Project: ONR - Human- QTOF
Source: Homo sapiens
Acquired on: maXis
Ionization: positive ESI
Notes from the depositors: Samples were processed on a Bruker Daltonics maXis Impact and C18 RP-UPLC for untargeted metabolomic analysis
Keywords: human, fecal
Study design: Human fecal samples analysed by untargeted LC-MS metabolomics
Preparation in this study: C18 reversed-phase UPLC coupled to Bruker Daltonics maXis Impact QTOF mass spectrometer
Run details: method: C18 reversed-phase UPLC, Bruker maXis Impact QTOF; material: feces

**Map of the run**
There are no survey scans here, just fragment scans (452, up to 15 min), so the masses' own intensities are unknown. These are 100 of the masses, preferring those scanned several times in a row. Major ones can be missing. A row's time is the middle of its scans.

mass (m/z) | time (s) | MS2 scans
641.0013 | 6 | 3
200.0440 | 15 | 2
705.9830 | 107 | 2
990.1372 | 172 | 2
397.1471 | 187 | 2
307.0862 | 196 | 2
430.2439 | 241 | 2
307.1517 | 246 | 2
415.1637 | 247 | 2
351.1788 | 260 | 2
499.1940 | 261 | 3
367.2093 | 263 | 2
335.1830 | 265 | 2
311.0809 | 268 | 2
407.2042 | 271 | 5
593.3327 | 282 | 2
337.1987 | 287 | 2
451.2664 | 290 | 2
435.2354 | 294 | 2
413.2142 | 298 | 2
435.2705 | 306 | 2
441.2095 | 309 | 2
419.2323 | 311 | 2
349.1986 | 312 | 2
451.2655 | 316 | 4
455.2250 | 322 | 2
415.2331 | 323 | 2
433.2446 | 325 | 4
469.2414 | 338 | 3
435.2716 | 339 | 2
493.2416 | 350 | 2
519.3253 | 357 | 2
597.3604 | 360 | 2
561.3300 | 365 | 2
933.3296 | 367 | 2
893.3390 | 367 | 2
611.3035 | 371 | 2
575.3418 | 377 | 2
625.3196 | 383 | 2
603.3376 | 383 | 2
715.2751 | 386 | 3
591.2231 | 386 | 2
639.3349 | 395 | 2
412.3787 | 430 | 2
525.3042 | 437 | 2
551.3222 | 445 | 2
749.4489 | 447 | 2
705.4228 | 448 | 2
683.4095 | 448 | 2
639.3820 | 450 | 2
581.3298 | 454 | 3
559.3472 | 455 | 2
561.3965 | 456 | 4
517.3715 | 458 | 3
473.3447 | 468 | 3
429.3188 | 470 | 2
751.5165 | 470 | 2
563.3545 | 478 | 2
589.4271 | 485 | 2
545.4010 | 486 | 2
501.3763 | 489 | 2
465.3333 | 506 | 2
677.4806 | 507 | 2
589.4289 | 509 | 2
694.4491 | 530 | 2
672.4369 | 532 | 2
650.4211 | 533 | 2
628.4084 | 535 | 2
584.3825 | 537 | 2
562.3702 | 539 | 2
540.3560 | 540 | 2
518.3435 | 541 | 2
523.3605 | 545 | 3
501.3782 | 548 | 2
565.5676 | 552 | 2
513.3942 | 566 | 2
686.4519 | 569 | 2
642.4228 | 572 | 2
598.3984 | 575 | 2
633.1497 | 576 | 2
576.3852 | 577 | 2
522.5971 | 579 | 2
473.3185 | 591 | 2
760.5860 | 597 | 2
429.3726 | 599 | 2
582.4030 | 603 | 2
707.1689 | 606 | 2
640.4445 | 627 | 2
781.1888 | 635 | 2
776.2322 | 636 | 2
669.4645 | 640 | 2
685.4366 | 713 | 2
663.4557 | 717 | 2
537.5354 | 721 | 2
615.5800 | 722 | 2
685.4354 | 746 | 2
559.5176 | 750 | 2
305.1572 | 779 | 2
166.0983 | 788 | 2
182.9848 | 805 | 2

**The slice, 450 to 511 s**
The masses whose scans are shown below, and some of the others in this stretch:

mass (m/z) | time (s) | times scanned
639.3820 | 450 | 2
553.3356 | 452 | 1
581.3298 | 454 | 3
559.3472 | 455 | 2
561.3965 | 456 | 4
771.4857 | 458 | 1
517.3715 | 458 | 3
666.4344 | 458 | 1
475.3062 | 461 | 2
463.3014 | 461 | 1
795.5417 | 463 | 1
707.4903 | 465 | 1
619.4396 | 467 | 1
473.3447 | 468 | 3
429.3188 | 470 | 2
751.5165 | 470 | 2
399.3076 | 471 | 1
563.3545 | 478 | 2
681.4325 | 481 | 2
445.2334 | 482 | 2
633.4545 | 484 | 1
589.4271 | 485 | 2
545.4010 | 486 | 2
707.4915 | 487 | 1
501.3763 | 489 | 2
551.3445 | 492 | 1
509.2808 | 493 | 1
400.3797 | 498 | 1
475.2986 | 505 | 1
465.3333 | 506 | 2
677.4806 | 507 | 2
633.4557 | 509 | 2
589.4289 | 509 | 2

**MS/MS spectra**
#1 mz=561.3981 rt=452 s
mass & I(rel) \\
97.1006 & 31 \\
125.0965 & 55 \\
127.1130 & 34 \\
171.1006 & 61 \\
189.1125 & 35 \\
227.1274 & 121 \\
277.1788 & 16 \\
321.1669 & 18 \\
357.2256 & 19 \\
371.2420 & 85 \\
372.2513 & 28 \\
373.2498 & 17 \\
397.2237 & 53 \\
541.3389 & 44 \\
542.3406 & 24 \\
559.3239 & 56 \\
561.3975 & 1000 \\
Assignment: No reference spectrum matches. Ranked ion formulas (unconfirmed): C30H57O9+, score 0.26; C28H58NaO9+, score 0.16. Fragments with one fitting formula: 127.1130 C8H15O+, 97.1006 C7H13+.

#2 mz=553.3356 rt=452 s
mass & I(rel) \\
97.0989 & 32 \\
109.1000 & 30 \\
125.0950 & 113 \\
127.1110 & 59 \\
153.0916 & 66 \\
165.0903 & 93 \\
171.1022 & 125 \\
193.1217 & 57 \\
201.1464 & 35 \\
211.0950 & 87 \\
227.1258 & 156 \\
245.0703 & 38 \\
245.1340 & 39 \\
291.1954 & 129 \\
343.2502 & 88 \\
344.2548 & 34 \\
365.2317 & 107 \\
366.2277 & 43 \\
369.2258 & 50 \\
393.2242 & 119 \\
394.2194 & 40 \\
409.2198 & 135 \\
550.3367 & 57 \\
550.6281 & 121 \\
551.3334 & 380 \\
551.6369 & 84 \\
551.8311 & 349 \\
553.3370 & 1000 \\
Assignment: Ion formula probably C28H50NaO9+. Confidence 0.74.
Peak formulas, by exact mass: 127.1110 = C8H15O+; 153.0916 = C9H13O2+; 165.0903 = C10H13O2+; 171.1022 = C9H15O3+; 193.1217 = C12H17O2+; 227.1258 = C10H20NaO4+; 245.1340 = C19H17+; 343.2502 = C19H35O5+; 393.2242 = C20H34NaO6+; 409.2198 = C20H34NaO7+; 553.3370 = C28H50NaO9+ (precursor)

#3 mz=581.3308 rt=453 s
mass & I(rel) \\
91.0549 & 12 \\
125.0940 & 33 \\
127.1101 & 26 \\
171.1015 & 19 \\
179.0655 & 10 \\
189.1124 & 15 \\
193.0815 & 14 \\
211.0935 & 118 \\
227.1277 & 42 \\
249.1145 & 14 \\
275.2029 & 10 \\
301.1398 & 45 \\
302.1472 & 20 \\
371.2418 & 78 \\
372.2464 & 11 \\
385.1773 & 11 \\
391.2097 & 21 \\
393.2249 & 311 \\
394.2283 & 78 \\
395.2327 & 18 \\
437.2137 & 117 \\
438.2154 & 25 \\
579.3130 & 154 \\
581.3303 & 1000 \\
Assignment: Ion formula probably C29H50NaO10+.
Peak formulas, by exact mass: 125.0940 = C6H14NaO+; 171.1015 = C9H15O3+; 189.1124 = C9H17O4+; 211.0935 = C9H16NaO4+; 227.1277 = C12H19O4+; 301.1398 = C16H22NaO4+; 391.2097 = C20H32NaO6+; 437.2137 = C21H34NaO8+; 581.3303 = C29H50NaO10+ (precursor)

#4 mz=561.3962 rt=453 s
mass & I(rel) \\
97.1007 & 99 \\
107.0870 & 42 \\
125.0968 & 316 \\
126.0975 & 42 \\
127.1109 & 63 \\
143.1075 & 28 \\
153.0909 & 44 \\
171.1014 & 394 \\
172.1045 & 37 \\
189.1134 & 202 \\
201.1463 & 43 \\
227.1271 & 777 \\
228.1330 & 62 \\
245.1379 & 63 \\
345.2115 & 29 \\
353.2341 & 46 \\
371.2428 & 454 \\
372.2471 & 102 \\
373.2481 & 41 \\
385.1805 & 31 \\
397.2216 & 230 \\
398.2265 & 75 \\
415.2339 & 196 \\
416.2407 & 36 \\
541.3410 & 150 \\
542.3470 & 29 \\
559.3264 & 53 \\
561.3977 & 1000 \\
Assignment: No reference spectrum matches. Formula: undetermined. Fragments with one fitting formula: 125.0968 C8H13O+, 97.1007 C7H13+.

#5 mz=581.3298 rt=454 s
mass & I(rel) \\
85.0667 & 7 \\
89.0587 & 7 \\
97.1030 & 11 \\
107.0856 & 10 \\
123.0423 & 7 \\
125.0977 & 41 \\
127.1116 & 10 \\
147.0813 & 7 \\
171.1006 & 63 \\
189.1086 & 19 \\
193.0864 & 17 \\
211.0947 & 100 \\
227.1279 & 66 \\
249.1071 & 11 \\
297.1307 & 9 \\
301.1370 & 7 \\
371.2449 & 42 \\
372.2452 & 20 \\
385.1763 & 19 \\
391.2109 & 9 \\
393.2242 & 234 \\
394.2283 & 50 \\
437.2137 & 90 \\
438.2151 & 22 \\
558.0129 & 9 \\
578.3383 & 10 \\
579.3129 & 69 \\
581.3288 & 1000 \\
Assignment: Ion formula probably C29H50NaO10+.
Peak formulas, by exact mass: 107.0856 = C8H11+; 127.1116 = C8H15O+; 193.0864 = C11H13O3+; 211.0947 = C9H16NaO4+; 227.1279 = C12H19O4+; 371.2449 = C20H35O6+; 437.2137 = C21H34NaO8+; 581.3288 = C29H50NaO10+ (precursor)

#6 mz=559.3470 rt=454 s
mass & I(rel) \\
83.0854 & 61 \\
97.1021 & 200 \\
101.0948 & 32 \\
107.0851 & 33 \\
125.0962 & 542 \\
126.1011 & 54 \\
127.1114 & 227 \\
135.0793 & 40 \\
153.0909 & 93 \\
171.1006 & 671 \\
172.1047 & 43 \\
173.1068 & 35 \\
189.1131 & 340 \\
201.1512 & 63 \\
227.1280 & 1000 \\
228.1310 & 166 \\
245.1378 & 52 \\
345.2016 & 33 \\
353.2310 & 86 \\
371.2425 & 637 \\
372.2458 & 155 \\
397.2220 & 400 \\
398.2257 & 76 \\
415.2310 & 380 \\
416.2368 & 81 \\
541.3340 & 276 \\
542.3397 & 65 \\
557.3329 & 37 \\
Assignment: Ion formula probably C29H51O10+.
Peak formulas, by exact mass: 83.0854 = C6H11+; 97.1021 = C7H13+; 125.0962 = C8H13O+; 127.1114 = C8H15O+; 135.0793 = C9H11O+; 153.0909 = C9H13O2+; 171.1006 = C9H15O3+; 189.1131 = C9H17O4+; 227.1280 = C12H19O4+; 245.1378 = C12H21O5+; 353.2310 = C20H33O5+; 371.2425 = C20H35O6+; 397.2220 = C21H33O7+; 415.2310 = C21H35O8+; 541.3340 = C29H49O9+ loss of H2O

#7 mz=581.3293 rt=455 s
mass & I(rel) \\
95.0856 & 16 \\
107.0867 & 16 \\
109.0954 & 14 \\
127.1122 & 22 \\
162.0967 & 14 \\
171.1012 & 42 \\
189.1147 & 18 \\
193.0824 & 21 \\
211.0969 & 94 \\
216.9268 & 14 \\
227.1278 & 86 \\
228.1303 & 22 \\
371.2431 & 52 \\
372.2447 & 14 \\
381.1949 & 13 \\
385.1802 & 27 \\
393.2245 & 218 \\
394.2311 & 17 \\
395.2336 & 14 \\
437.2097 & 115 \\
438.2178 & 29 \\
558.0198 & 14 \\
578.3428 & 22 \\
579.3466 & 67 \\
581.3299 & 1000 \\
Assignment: Ion formula probably C29H50NaO10+.
Peak formulas, by exact mass: 95.0856 = C7H11+; 107.0867 = C8H11+; 127.1122 = C8H15O+; 171.1012 = C9H15O3+; 193.0824 = C9H14NaO3+; 211.0969 = C11H15O4+; 227.1278 = C12H19O4+; 581.3299 = C29H50NaO10+ (precursor)

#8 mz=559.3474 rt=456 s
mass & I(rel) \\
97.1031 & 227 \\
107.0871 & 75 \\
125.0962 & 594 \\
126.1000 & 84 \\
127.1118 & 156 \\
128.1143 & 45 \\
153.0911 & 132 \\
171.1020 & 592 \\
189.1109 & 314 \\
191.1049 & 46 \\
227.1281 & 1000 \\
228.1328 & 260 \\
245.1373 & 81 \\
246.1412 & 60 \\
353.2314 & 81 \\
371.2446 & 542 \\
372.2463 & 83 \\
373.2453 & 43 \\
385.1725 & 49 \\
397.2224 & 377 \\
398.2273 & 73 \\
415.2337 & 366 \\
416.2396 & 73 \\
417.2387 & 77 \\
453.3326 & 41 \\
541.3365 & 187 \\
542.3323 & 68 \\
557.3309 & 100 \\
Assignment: Ion formula probably C29H51O10+.
Peak formulas, by exact mass: 125.0962 = C8H13O+; 127.1118 = C8H15O+; 153.0911 = C9H13O2+; 171.1020 = C9H15O3+; 189.1109 = C9H17O4+; 227.1281 = C12H19O4+; 245.1373 = C12H21O5+; 353.2314 = C20H33O5+; 371.2446 = C20H35O6+; 397.2224 = C21H33O7+; 415.2337 = C21H35O8+; 541.3365 = C29H49O9+ loss of H2O

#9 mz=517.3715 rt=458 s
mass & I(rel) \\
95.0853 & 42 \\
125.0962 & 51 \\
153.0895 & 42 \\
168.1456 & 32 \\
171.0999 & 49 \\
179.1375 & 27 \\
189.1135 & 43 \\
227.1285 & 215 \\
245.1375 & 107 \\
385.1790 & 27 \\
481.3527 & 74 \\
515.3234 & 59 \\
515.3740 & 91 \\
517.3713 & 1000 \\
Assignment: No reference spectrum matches. Formula: undetermined. Mass differences fit 2 H2O to 481.3527. Fragments with one fitting formula: 95.0853 C7H11+.

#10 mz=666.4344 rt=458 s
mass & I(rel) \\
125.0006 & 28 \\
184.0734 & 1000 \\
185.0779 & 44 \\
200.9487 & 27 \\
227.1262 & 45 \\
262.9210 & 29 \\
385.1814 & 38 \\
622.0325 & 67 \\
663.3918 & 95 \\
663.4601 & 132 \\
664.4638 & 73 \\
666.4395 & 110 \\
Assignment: Probably PC 25:1;O2, C33H64NO10P, as [M+H]+. Confidence 0.81.
Peak formulas, by exact mass: 184.0734 = C5H15NO4P+; 227.1262 = C12H19O4+; 666.4395 = C33H65NO10P+ (precursor)

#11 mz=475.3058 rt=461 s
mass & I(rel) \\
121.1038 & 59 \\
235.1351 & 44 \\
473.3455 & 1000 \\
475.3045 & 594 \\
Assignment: Ion formula probably C28H43O6+. Much of the strong signal is not assigned to this ion.

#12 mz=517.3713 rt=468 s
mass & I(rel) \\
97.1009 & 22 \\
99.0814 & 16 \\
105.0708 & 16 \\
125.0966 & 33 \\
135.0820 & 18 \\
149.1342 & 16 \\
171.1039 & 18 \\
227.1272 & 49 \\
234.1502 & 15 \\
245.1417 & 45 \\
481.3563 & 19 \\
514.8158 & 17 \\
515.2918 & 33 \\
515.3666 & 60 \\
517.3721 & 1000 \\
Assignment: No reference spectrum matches. Formula: undetermined. Fragments with one fitting formula: 105.0708 C8H9+, 99.0814 C6H11O+, 97.1009 C7H13+.

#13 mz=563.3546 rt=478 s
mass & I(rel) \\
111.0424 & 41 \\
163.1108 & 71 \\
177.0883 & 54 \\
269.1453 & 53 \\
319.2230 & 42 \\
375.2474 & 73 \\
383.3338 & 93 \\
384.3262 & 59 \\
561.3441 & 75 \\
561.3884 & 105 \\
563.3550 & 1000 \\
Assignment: Ion formula probably C30H52NaO8+. This scan alone may not settle the call. Confidence 0.81.
Peak formulas, by exact mass: 111.0424 = C4H8NaO2+; 163.1108 = C11H15O+; 177.0883 = C9H14NaO2+; 319.2230 = C18H32NaO3+; 383.3338 = C27H43O+; 563.3550 = C30H52NaO8+ (precursor)

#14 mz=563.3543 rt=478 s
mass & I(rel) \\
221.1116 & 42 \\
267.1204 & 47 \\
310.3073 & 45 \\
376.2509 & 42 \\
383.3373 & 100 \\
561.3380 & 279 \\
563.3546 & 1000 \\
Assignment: Ion formula probably C30H52NaO8+. This scan alone may not settle the call.

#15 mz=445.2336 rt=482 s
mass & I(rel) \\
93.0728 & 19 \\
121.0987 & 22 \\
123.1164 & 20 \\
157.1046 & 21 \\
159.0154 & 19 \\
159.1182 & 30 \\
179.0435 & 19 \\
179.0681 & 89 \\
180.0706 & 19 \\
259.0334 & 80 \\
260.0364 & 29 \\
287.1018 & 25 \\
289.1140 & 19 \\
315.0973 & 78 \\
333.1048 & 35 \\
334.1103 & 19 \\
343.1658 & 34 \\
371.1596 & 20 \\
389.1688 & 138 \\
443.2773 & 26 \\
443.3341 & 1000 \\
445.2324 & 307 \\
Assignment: Ion formula probably C20H39NaO7P+. Much of the strong signal is not assigned to this ion.

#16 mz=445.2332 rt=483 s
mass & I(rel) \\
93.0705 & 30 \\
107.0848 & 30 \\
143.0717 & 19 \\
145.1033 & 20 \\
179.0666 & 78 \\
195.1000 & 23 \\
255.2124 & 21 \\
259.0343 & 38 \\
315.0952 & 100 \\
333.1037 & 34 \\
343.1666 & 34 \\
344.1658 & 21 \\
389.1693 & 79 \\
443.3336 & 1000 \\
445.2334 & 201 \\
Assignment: Ion formula probably C20H39NaO7P+. Much of the strong signal is not assigned to this ion.

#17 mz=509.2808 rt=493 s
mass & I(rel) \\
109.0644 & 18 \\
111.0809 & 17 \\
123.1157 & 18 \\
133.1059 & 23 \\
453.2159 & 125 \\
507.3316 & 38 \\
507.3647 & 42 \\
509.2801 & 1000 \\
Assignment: Likely formula C29H43O4P ([M+Na]+, ion C29H43NaO4P+). This ion alone may not settle the call. Confidence 0.85.
Peak formulas, by exact mass: 109.0644 = C7H9O+; 111.0809 = C7H11O+; 453.2159 = C25H35NaO4P+ loss of C4H8; 509.2801 = C29H43NaO4P+ (precursor)

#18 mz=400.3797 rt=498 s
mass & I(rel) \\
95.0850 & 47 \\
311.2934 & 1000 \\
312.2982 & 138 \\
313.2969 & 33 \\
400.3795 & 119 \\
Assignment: [M]+ of C24H50NO3; a weak lead is 2-hydroxyethyl-dimethyl-(2-octadecanoyloxyethyl)azanium, CCCCCCCCCCCCCCCCCC(=O)OCC[N+](C)(C)CCO or something close to it. Confidence 0.59.
Peak formulas, by exact mass: 95.0850 = C7H11+; 311.2934 = C20H39O2+ loss of C4H11NO; 400.3795 = C24H50NO3+ (precursor)

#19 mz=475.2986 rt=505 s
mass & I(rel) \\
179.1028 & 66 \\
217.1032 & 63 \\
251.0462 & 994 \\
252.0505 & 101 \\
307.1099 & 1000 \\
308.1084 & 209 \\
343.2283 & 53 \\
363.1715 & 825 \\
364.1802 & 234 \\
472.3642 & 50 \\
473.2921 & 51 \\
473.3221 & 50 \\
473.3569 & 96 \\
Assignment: Likely formula C28H43O4P ([M+H]+, ion C28H44O4P+). Confidence 0.89. Class: Organic phosphoric acids and derivatives.
Peak formulas, by exact mass: 251.0462 = C12H12O4P+; 307.1099 = C16H20O4P+; 363.1715 = C20H28O4P+; 364.1802 = C20H29O4P+•

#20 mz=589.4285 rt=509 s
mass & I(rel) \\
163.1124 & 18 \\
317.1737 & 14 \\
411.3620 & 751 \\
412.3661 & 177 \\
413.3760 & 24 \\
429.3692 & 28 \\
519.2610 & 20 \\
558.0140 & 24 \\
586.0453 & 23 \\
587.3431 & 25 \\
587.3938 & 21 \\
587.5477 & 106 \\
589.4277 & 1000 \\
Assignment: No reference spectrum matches. Ranked ion formulas (unconfirmed): C30H62NaO9+, score 0.10.

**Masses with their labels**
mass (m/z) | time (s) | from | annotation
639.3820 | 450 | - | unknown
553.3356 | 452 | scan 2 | tentatively C28H50NaO9+
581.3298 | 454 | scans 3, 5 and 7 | tentatively C29H50NaO10+
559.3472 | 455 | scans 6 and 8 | tentatively C29H51O10+
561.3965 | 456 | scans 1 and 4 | unknown
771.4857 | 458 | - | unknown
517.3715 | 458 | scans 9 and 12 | unknown
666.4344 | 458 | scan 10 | likely PC 25:1;O2, C33H64NO10P [M+H]+
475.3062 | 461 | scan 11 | tentatively C28H43O6+ (the spectrum may be mixed)
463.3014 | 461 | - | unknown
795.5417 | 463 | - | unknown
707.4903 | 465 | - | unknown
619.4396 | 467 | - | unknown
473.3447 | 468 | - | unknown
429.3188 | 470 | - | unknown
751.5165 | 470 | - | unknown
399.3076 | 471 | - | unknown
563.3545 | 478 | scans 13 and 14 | tentatively C30H52NaO8+
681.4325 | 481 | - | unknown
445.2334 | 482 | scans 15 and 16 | tentatively C20H39NaO7P+ (the spectrum may be mixed)
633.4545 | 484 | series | likely an ethoxylated polymer, in a series 44.026 Da apart in neutral mass
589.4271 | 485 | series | likely an ethoxylated polymer, in a series 44.026 Da apart in neutral mass
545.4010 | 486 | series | likely an ethoxylated polymer, in a series 44.026 Da apart in neutral mass
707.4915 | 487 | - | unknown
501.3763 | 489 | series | likely an ethoxylated polymer, in a series 44.026 Da apart in neutral mass
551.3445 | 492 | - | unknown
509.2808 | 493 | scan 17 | probably C29H43O4P [M+Na]+
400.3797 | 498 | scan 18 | tentatively 2-hydroxyethyl-dimethyl-(2-octadecanoyloxyethyl)azanium or an isomer, C24H50NO3 [M]+, usually a lab contaminant
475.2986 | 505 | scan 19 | probably C28H43O4P [M+H]+
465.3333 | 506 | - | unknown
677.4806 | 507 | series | likely an ethoxylated polymer, in a series 44.026 Da apart in neutral mass
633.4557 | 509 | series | likely an ethoxylated polymer, in a series 44.026 Da apart in neutral mass
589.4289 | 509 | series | likely an ethoxylated polymer, in a series 44.026 Da apart in neutral mass